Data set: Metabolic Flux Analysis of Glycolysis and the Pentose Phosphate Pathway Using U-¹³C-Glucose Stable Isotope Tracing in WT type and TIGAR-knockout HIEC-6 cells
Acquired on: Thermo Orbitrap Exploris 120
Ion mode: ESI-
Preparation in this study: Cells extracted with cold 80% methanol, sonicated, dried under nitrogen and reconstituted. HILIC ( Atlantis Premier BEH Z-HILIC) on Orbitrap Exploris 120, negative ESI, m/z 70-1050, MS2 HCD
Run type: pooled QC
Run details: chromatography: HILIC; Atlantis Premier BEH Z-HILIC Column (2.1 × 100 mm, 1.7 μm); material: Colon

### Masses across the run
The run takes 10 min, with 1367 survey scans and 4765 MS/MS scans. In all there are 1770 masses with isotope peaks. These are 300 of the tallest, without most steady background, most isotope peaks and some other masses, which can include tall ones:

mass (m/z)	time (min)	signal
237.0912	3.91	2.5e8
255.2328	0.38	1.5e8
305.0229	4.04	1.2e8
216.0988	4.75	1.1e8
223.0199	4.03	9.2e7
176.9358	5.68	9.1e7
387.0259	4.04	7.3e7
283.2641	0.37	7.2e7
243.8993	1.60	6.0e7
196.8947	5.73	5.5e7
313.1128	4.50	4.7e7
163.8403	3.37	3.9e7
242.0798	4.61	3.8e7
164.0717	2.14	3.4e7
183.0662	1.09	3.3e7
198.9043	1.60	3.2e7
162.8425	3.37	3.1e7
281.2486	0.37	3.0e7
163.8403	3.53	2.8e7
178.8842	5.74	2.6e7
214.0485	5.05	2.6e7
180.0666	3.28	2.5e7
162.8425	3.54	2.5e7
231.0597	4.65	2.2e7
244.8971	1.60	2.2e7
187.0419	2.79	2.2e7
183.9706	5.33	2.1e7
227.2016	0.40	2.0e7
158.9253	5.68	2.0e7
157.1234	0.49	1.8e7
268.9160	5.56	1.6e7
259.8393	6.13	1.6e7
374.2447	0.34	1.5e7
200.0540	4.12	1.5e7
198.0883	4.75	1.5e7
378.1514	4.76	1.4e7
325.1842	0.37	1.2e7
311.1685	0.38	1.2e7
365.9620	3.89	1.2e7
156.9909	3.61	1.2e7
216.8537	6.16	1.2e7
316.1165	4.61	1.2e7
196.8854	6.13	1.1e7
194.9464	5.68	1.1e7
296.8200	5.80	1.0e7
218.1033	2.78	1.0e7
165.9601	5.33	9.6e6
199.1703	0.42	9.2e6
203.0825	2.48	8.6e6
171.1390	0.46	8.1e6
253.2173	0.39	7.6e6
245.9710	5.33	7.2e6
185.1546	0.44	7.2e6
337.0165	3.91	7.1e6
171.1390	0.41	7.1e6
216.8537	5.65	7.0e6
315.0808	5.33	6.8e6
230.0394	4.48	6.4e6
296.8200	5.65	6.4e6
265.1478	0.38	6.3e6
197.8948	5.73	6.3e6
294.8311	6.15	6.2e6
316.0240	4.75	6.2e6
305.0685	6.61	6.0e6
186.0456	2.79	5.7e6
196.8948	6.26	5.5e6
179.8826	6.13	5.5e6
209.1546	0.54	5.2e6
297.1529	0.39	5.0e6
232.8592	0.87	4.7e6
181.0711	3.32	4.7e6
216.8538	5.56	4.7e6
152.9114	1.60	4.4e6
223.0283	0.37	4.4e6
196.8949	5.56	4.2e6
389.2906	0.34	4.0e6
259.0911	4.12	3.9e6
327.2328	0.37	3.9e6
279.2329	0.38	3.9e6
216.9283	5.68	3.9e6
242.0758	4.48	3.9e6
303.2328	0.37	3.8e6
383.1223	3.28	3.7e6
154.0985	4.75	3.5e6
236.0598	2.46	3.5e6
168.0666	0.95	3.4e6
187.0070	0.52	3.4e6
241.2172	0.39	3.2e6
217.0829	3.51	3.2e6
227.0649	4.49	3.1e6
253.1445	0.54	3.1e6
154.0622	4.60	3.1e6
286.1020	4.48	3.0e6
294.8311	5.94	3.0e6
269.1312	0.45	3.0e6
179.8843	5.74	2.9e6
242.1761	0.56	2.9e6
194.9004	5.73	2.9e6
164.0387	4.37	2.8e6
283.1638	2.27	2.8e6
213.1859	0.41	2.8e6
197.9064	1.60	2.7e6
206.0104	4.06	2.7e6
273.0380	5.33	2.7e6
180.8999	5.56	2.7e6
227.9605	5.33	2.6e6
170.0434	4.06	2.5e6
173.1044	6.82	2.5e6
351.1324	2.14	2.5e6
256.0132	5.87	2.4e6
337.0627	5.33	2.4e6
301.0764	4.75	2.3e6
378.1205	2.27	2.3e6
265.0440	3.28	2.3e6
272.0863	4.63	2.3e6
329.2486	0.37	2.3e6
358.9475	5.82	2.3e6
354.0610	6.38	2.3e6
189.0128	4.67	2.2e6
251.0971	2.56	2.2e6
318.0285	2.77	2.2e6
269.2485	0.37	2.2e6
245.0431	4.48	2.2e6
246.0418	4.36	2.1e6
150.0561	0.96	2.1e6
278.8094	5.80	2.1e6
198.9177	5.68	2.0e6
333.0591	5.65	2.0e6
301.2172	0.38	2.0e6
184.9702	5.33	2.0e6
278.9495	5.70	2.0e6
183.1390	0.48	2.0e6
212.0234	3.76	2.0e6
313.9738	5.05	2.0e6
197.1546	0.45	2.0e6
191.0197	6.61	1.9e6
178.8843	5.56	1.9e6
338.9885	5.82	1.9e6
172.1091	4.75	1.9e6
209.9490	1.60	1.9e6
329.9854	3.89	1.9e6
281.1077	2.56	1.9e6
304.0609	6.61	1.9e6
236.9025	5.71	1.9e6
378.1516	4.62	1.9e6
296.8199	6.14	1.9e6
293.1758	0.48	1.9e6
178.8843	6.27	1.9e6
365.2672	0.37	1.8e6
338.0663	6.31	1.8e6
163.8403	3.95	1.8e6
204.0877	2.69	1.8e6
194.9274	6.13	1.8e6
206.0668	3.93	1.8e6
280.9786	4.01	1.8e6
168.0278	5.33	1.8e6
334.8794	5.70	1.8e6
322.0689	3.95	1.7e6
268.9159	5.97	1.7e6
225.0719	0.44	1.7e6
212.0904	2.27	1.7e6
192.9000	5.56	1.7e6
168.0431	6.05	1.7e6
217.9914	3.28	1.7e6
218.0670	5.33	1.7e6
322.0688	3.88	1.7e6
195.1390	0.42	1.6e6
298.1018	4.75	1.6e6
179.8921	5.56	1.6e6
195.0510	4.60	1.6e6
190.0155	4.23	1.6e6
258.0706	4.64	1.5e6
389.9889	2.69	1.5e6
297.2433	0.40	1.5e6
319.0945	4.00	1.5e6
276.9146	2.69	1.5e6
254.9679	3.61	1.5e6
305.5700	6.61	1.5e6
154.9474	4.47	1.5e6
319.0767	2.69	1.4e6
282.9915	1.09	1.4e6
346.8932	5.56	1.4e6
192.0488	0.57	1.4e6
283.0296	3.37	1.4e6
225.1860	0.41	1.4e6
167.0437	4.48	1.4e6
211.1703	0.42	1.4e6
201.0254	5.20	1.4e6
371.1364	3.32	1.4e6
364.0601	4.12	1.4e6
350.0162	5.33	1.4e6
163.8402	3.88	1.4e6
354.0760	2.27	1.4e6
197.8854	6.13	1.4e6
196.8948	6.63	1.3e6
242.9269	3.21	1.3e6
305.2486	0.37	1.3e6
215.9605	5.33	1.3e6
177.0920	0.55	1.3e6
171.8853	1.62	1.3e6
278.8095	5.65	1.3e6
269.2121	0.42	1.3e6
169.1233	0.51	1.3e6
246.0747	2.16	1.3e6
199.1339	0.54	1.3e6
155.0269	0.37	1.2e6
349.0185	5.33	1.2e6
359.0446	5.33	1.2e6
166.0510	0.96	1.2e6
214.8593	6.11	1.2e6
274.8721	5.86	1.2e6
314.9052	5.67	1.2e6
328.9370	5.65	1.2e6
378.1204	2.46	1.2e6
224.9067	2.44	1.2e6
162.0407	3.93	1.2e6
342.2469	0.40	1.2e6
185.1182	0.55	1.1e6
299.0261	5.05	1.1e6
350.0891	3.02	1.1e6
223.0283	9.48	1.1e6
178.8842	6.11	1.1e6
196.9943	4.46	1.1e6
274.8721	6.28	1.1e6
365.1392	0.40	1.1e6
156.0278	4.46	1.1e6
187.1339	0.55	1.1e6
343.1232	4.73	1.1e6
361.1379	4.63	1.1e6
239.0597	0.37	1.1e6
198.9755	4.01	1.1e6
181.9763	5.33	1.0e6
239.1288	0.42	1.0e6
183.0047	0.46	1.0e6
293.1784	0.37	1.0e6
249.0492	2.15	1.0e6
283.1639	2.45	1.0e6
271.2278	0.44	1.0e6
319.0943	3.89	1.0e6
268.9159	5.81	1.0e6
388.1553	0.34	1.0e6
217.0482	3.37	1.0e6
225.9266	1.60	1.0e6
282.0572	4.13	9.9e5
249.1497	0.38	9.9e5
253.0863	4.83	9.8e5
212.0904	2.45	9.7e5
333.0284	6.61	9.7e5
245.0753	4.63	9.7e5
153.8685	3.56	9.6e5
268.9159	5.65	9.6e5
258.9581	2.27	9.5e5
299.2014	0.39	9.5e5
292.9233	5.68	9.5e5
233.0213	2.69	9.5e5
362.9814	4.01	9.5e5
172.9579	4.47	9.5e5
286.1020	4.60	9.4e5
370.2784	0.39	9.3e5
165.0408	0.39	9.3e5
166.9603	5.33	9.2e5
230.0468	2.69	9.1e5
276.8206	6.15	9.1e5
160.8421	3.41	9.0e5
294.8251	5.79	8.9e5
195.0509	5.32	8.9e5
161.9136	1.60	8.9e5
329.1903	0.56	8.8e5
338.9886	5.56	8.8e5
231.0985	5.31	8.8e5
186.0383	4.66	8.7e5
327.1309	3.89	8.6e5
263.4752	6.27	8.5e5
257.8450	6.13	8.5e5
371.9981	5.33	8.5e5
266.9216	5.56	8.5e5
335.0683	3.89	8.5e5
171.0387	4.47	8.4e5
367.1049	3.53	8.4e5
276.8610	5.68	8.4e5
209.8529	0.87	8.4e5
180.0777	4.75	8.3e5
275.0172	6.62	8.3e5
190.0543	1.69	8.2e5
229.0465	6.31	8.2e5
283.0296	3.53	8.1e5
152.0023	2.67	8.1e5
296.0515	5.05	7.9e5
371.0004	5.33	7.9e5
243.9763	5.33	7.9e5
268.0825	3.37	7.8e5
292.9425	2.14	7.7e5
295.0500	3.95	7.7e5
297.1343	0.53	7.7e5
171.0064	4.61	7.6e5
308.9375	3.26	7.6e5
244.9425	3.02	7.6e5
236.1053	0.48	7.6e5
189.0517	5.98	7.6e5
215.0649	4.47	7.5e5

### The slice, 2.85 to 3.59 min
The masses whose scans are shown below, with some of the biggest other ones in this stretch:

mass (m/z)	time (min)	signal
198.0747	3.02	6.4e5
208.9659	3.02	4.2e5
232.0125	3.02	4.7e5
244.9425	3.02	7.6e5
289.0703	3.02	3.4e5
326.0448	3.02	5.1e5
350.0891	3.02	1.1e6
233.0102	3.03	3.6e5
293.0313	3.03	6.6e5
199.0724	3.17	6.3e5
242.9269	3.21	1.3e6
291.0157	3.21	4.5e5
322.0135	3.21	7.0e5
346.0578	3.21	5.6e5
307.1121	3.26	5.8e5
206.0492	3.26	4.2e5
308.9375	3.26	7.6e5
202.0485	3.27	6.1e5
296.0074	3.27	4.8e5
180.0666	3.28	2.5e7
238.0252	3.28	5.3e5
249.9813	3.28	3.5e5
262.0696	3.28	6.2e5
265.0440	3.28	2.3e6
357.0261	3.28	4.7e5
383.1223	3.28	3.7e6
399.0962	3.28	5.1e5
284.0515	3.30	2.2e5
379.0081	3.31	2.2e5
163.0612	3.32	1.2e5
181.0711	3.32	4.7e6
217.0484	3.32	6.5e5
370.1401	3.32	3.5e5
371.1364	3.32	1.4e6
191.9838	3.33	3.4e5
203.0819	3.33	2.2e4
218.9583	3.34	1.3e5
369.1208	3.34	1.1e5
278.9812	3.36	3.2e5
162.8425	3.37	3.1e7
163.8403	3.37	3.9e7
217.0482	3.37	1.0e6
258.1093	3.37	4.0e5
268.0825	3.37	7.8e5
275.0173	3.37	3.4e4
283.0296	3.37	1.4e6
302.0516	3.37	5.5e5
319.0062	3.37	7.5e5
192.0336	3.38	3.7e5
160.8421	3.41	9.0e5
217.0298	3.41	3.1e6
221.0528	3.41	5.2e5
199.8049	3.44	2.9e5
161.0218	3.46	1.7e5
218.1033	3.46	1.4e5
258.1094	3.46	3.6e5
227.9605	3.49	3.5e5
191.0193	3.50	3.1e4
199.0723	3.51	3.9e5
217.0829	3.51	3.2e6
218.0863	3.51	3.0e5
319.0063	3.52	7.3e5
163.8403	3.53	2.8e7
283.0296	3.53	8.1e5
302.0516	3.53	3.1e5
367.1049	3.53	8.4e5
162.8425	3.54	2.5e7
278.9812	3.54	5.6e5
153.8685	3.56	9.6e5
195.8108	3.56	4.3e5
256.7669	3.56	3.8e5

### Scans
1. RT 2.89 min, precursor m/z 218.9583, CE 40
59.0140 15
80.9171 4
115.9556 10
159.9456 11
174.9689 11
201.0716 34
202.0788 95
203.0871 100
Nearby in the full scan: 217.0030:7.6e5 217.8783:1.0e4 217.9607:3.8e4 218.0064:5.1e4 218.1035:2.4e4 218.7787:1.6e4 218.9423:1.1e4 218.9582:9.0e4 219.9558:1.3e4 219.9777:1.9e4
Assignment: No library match. Formula: undetermined. Losses from the precursor: CO2 to 174.9689.

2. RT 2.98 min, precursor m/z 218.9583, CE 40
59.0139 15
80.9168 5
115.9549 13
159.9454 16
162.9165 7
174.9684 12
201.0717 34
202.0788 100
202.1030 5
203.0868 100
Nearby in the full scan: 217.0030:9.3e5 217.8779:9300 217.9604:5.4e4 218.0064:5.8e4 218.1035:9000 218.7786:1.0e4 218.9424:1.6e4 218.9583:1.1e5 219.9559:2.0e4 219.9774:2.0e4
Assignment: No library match. Formula: undetermined. Losses from the precursor: CO2 to 174.9684.

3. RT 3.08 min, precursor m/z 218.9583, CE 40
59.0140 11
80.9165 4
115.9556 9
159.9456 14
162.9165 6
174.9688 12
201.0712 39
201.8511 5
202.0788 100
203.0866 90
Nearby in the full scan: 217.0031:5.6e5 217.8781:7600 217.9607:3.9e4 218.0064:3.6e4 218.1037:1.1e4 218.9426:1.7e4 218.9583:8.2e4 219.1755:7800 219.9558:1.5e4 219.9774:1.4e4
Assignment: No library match. Formula: undetermined. Losses from the precursor: CO2 to 174.9688.

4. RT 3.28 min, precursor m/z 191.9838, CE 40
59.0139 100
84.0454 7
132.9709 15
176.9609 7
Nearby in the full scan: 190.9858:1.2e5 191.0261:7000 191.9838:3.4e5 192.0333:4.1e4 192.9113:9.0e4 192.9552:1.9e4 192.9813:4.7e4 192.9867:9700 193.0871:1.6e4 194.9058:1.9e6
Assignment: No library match. Formula: undetermined.

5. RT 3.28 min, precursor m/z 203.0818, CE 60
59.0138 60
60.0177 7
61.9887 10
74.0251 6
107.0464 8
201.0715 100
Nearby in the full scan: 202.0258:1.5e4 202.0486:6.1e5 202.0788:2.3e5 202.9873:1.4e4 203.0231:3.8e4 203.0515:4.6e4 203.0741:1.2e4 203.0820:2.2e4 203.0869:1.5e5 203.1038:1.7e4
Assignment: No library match. Formula: undetermined. The spectrum may be mixed.

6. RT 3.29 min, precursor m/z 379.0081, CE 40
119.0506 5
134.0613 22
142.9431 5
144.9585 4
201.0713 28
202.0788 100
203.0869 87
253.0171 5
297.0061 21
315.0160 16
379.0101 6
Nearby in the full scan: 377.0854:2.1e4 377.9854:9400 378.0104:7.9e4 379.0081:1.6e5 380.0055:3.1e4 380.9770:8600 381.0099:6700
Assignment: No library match. Formula candidates: C17H13Cl2N2O2S-, score 0.68. Top candidate: [M-H]- of C17H14Cl2N2O2S. Assuming C17H13Cl2N2O2S-: fragment formulas: 134.0613 C8H8NO-, 119.0506 C8H7O-.

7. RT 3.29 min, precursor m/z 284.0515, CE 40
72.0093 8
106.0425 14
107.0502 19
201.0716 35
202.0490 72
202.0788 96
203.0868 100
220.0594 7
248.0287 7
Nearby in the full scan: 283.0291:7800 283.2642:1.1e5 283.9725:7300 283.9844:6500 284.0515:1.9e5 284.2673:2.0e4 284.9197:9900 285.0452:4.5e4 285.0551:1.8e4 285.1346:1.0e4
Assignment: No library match. Formula: undetermined.

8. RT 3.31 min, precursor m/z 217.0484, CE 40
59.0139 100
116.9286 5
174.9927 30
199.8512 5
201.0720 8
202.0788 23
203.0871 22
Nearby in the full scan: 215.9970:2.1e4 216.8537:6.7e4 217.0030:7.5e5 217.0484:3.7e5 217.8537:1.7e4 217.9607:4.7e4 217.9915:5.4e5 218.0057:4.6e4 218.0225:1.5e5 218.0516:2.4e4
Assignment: Tentatively Mannitol, OCC(O)C(O)C(O)C(O)CO or a related isomer (C6H14O6, [M+Cl]-). The spectrum may be mixed.
Peak formulas, by exact mass: 59.0139 C2H3O2-
Candidates for C6H14O6 [M+Cl]-, with the chance of each: Mannitol, OCC(O)C(O)C(O)C(O)CO: 0.22 | something else: 0.78

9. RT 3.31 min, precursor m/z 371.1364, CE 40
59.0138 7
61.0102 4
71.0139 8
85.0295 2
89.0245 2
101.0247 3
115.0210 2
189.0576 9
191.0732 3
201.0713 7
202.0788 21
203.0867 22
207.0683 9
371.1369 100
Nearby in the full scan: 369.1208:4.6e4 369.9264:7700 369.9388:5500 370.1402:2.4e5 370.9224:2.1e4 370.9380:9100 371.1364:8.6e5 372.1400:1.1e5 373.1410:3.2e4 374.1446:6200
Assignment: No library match. Formula candidates: C18H19N4O5-, score 0.09. Losses from the precursor: C6H12O6 to 191.0732.

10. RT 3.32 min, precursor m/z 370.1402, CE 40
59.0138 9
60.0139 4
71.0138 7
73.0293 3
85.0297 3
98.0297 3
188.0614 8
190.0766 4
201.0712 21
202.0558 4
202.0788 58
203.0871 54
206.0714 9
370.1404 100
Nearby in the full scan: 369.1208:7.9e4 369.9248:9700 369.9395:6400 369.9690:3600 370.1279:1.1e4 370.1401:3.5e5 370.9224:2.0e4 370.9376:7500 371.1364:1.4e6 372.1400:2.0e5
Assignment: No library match. Formula: undetermined.

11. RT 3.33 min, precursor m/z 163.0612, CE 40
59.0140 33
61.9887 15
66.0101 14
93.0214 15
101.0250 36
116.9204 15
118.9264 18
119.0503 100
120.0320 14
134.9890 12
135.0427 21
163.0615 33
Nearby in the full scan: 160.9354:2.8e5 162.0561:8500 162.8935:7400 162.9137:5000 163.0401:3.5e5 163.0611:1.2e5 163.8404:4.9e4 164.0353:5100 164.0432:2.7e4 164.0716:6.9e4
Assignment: Composition C6H11O5-; not identified further. Some main peaks are unassigned, so the spectrum may be mixed. The spectrum may be mixed.

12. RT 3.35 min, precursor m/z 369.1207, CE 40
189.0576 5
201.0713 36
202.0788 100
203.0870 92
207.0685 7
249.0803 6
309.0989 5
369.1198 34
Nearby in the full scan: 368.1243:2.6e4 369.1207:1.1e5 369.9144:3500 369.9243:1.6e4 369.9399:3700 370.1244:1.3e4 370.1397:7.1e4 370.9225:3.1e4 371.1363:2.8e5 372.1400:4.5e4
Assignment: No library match. Formula candidates: C18H17N4O5-, score 0.21.

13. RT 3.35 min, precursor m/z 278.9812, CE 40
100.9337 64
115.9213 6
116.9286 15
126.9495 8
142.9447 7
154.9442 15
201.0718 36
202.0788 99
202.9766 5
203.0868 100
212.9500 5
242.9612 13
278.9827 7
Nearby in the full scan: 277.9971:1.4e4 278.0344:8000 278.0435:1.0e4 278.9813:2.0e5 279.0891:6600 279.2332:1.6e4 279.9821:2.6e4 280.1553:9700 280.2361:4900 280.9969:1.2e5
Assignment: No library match. Formula: undetermined. Losses from the precursor: 2 H2O to 242.9612, C6H10O5 to 116.9286.

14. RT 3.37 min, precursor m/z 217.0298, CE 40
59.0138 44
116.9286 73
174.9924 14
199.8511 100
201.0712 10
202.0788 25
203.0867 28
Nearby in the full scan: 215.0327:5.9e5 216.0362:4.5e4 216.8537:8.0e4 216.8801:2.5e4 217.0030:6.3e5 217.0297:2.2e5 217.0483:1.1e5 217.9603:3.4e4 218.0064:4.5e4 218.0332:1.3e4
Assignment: Reads as inorganic or metal-containing ion. The spectrum may be mixed.

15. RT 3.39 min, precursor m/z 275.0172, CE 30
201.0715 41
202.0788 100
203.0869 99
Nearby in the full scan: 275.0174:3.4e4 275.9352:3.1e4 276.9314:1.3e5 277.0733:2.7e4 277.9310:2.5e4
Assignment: Composition C6H12O10P-; not identified further. Some main peaks are unassigned, so the spectrum may be mixed.

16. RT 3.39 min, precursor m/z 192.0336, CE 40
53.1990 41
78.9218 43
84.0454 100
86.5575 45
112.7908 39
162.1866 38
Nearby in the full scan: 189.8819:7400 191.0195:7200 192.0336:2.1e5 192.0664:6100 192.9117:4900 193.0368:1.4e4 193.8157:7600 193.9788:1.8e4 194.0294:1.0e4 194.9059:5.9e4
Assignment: C6H10NO4S-; most likely C6H11NO4S as [M-H]-. No structure assigned. Some main peaks are unassigned, so the spectrum may be mixed.

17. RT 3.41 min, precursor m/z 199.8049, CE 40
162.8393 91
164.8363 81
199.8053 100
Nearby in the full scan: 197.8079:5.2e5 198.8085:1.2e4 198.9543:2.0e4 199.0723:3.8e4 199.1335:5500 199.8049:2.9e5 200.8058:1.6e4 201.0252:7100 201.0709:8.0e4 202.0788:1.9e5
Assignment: Reads as inorganic or metal-containing ion.

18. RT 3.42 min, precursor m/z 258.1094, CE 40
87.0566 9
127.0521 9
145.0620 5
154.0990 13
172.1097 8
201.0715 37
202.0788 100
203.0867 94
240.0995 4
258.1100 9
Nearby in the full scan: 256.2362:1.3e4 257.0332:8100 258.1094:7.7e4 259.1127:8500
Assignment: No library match. Formula: undetermined.

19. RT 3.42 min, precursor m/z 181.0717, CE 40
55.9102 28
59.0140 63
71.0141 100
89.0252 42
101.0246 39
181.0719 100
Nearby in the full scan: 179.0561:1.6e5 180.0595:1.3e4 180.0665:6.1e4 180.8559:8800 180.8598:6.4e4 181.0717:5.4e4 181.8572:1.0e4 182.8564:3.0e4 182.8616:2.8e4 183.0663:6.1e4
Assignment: Comes out with scan 8, and together they fit one molecule, C6H14O6, as [M+Cl]- there and [M-H]- here. Tentatively Mannitol, OCC(O)C(O)C(O)C(O)CO or a related isomer (C6H14O6, [M-H]-). The spectrum may be mixed.
Peak formulas, by exact mass: 59.0140 C2H3O2- | 71.0141 C3H3O2- | 89.0252 C3H5O3- (loss of C3H8O3) | 101.0246 C4H5O3- | 181.0719 C6H13O6- precursor
Candidates, with the chance of each: Mannitol, OCC(O)C(O)C(O)C(O)CO as [M-H]-: 0.41 | 2-(hydroxymethyl)pentane-1,2,3,4,5-pentol, OCC(O)C(O)C(O)(CO)CO as [M-H]-: 0.10 | hexane-1,1,3,4,6,6-hexol, OC(O)CC(O)C(O)CC(O)O as [M-H]-: 0.06 | hexane-1,1,2,4,5,6-hexol, OCC(O)C(O)CC(O)C(O)O as [M-H]-: 0.05 | Erythritol, OCC(O)C(O)CO as [M+CH3COO]-: 0.04 | something else: 0.34

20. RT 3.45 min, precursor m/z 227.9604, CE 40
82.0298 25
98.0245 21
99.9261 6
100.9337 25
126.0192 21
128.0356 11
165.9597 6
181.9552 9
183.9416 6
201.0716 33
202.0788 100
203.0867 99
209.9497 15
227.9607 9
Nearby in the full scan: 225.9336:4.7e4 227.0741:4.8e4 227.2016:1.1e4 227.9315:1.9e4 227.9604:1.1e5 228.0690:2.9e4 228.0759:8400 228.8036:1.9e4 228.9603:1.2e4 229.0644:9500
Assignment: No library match. Formula: undetermined. Losses from the precursor: H2O to 209.9497.

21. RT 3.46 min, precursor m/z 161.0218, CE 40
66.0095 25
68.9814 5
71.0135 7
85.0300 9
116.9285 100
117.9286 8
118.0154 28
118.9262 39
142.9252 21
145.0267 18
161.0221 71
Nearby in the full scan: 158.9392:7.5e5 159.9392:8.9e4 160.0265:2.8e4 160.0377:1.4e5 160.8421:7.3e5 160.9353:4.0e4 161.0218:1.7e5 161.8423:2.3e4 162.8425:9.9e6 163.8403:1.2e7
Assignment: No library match. Formula: undetermined. The spectrum may be mixed.

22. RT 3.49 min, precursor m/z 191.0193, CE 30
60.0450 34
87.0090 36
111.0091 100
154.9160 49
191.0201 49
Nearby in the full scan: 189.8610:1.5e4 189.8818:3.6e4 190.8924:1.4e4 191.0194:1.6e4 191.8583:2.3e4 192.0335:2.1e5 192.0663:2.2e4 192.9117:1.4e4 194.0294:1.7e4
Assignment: Likely Citric acid, O=C(O)CC(O)(CC(=O)O)C(=O)O or a close isomer (C6H8O7, [M-H]-).
Peak formulas, by exact mass: 87.0090 C3H3O3- | 111.0091 C5H3O3- (loss of CH4O4) | 191.0201 C6H7O7- precursor
Candidates for C6H8O7 [M-H]-, with the chance of each: Citric acid, O=C(O)CC(O)(CC(=O)O)C(=O)O: 0.48 | 2-(dioxiran-3-ylmethyl)-2-hydroxybutanedioic acid, O=C(O)CC(O)(CC1OO1)C(=O)O: 0.03 | something else: 0.49

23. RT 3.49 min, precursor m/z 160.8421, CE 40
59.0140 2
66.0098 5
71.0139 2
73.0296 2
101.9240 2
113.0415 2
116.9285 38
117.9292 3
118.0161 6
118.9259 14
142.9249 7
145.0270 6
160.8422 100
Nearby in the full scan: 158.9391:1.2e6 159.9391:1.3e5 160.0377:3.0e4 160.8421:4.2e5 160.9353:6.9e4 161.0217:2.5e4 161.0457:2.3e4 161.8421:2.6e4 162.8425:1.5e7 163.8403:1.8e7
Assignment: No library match. Formula: undetermined.

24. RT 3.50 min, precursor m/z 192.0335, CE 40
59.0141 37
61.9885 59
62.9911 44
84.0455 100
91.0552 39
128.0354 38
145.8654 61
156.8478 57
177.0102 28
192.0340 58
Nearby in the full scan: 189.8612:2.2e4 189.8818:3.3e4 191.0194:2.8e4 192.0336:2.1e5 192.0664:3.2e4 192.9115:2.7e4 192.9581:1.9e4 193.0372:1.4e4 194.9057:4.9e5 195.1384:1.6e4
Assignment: Composition C6H10NO4S-; not identified further. Class: Carboxylic acids and derivatives.
Peak formulas, by exact mass: 59.0141 C2H3O2- | 62.9911 CH3OS- | 84.0455 C4H6NO- | 128.0354 C5H6NO3- (loss of CH4OS) | 192.0340 C6H10NO4S- precursor

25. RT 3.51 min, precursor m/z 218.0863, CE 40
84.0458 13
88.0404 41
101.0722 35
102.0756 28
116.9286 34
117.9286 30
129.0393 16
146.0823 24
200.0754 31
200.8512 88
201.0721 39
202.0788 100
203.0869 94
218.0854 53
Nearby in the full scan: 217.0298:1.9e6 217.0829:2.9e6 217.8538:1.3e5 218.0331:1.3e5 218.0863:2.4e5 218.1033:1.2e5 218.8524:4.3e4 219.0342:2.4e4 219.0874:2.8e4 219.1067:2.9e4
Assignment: Composition C8H13N2O5-; not identified further. What was isolated is the M+1 isotope of that ion. The spectrum may be mixed.

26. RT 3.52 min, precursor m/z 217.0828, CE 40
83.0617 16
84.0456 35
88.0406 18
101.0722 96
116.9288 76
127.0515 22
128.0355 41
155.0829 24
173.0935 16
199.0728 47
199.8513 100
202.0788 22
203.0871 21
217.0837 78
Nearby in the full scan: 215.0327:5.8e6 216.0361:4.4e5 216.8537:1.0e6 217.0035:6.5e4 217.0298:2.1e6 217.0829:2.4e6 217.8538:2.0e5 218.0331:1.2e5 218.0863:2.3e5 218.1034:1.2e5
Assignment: C8H13N2O5-; most likely C8H14N2O5 as [M-H]-. No structure assigned. Class: Carboxylic acids and derivatives. The spectrum may be mixed.
Peak formulas, by exact mass: 83.0617 C4H7N2- | 84.0456 C4H6NO- | 88.0406 C3H6NO2- | 101.0722 C4H9N2O- | 127.0515 C5H7N2O2- (loss of C3H6O3) | 128.0355 C5H6NO3- (loss of C3H7NO2) | 155.0829 C7H11N2O2- (loss of CH2O3) | 173.0935 C7H13N2O3- (loss of CO2) | 199.0728 C8H11N2O4- (loss of H2O) | 217.0837 C8H13N2O5- precursor
Candidates for C8H14N2O5 [M-H]-, with the chance of each: Alanine glutamate, CC(N)C(=O)NC(CCC(=O)O)C(=O)O: 0.27 | N-lactoylglutamine, CC(O)C(=O)NC(CCC(N)=O)C(=O)O: 0.12 | r-glutamyl alanine, CC(NC(=O)C(N)CCC(=O)O)C(=O)O: 0.08 | 5-amino-2-[[(1R)-1-carboxyethyl]amino]-5-oxopentanoic acid, CC(NC(CCC(N)=O)C(=O)O)C(=O)O: 0.04 | CC(NC(=O)CCC(N)C(=O)O)C(=O)O: 0.03 | something else: 0.46

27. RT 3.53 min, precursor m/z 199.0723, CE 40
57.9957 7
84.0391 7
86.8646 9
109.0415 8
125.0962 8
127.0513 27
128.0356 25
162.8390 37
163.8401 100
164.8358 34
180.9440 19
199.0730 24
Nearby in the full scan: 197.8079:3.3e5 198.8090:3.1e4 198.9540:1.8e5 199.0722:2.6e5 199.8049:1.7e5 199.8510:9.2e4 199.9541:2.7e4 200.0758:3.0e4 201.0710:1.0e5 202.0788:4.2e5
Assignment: Appears at about the same time as scan 26, and the two masses fit one molecule, C8H14N2O5, as [M-H]- there and [M-H-H2O]- here. So this ion is probably C8H11N2O4-.

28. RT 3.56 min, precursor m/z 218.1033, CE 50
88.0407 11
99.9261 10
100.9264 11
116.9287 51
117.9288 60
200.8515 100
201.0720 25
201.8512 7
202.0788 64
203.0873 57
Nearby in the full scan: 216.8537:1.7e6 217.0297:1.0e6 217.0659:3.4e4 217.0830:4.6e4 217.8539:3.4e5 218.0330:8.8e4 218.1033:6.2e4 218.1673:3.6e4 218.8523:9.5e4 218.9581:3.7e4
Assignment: C9H16NO5-; most likely C9H17NO5 as [M-H]-. No structure assigned. Some main peaks are unassigned, so the spectrum may be mixed. The spectrum may be mixed.

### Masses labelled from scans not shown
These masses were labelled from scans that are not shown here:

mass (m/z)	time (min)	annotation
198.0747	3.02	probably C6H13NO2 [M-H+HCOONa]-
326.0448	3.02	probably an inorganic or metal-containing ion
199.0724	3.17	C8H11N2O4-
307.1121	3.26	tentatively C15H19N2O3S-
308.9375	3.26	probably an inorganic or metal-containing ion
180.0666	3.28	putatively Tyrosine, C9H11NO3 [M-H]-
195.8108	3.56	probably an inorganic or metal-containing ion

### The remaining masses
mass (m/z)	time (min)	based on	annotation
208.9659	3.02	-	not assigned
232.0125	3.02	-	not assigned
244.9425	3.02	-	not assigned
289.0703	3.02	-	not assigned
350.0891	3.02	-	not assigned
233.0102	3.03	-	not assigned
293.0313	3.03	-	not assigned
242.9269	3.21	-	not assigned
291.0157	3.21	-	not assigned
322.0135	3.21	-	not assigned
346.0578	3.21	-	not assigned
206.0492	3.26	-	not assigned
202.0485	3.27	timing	probably [M+Na-2H]- of the molecule that gives 180.0666 (putatively Tyrosine)
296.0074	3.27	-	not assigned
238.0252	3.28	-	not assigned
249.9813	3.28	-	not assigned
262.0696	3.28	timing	probably [M-H+CH3COONa]- of the molecule that gives 180.0666 (putatively Tyrosine)
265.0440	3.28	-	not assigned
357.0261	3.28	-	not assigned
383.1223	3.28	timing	probably [2M+Na-2H]- of the molecule that gives 180.0666 (putatively Tyrosine)
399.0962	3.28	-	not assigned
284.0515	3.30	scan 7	not assigned
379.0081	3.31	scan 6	not assigned
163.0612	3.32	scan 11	probably C6H11O5- (the spectrum may be mixed)
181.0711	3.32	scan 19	tentatively Mannitol or an isomer, C6H14O6 [M-H]- (the spectrum may be mixed)
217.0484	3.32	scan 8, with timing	probably [M+Cl]- of the molecule that gives 181.0711 (tentatively Mannitol or an isomer)
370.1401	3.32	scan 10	not assigned
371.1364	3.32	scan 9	not assigned
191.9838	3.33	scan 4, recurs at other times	not assigned (perhaps background, or a peak's tail)
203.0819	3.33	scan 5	not assigned
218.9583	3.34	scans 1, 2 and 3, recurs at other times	not assigned (perhaps background, or a peak's tail)
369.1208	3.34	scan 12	not assigned
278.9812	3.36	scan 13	not assigned
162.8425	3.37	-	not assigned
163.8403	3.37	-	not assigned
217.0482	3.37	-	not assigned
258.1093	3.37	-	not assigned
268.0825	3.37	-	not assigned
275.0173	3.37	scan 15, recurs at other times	probably C6H12O10P- (the spectrum may be mixed) (perhaps background, or a peak's tail)
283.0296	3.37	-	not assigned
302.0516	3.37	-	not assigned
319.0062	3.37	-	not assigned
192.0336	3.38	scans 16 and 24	probably C6H11NO4S [M-H]- (the spectrum may be mixed)
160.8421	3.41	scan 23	not assigned
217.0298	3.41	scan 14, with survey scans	probably an isotope peak of 215.0327
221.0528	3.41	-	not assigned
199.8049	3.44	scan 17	probably an inorganic or metal-containing ion
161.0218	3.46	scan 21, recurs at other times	not assigned (perhaps background, or a peak's tail)
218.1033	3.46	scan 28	probably C9H17NO5 [M-H]- (the spectrum may be mixed)
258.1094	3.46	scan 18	not assigned
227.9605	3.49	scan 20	not assigned
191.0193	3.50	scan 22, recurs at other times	likely Citric acid or an isomer, C6H8O7 [M-H]- (perhaps background, or a peak's tail)
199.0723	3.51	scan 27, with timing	probably [M-H-H2O]- of the molecule that gives 217.0829 (C8H14N2O5)
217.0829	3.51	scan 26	probably C8H14N2O5 [M-H]- (the spectrum may be mixed)
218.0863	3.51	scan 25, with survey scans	probably an isotope peak of 217.0829
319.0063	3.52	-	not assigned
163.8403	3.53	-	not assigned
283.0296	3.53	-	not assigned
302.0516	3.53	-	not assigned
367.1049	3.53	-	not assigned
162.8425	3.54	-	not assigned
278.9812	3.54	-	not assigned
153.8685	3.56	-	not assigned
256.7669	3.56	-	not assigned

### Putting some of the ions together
- At 3.28 min, 4 masses probably come from one molecule, putatively Tyrosine (C9H11NO3): 180.0666 [M-H]-, 202.0485 [M+Na-2H]-, 262.0696 [M-H+CH3COONa]- and 383.1223 [2M+Na-2H]-.
- At 3.32 min, 2 masses probably come from one molecule, tentatively Mannitol or an isomer (C6H14O6): 181.0711 [M-H]- and 217.0484 [M+Cl]-.
- At 3.51 min, 2 masses probably come from one molecule, C8H14N2O5: 217.0829 [M-H]- and 199.0723 [M-H-H2O]-.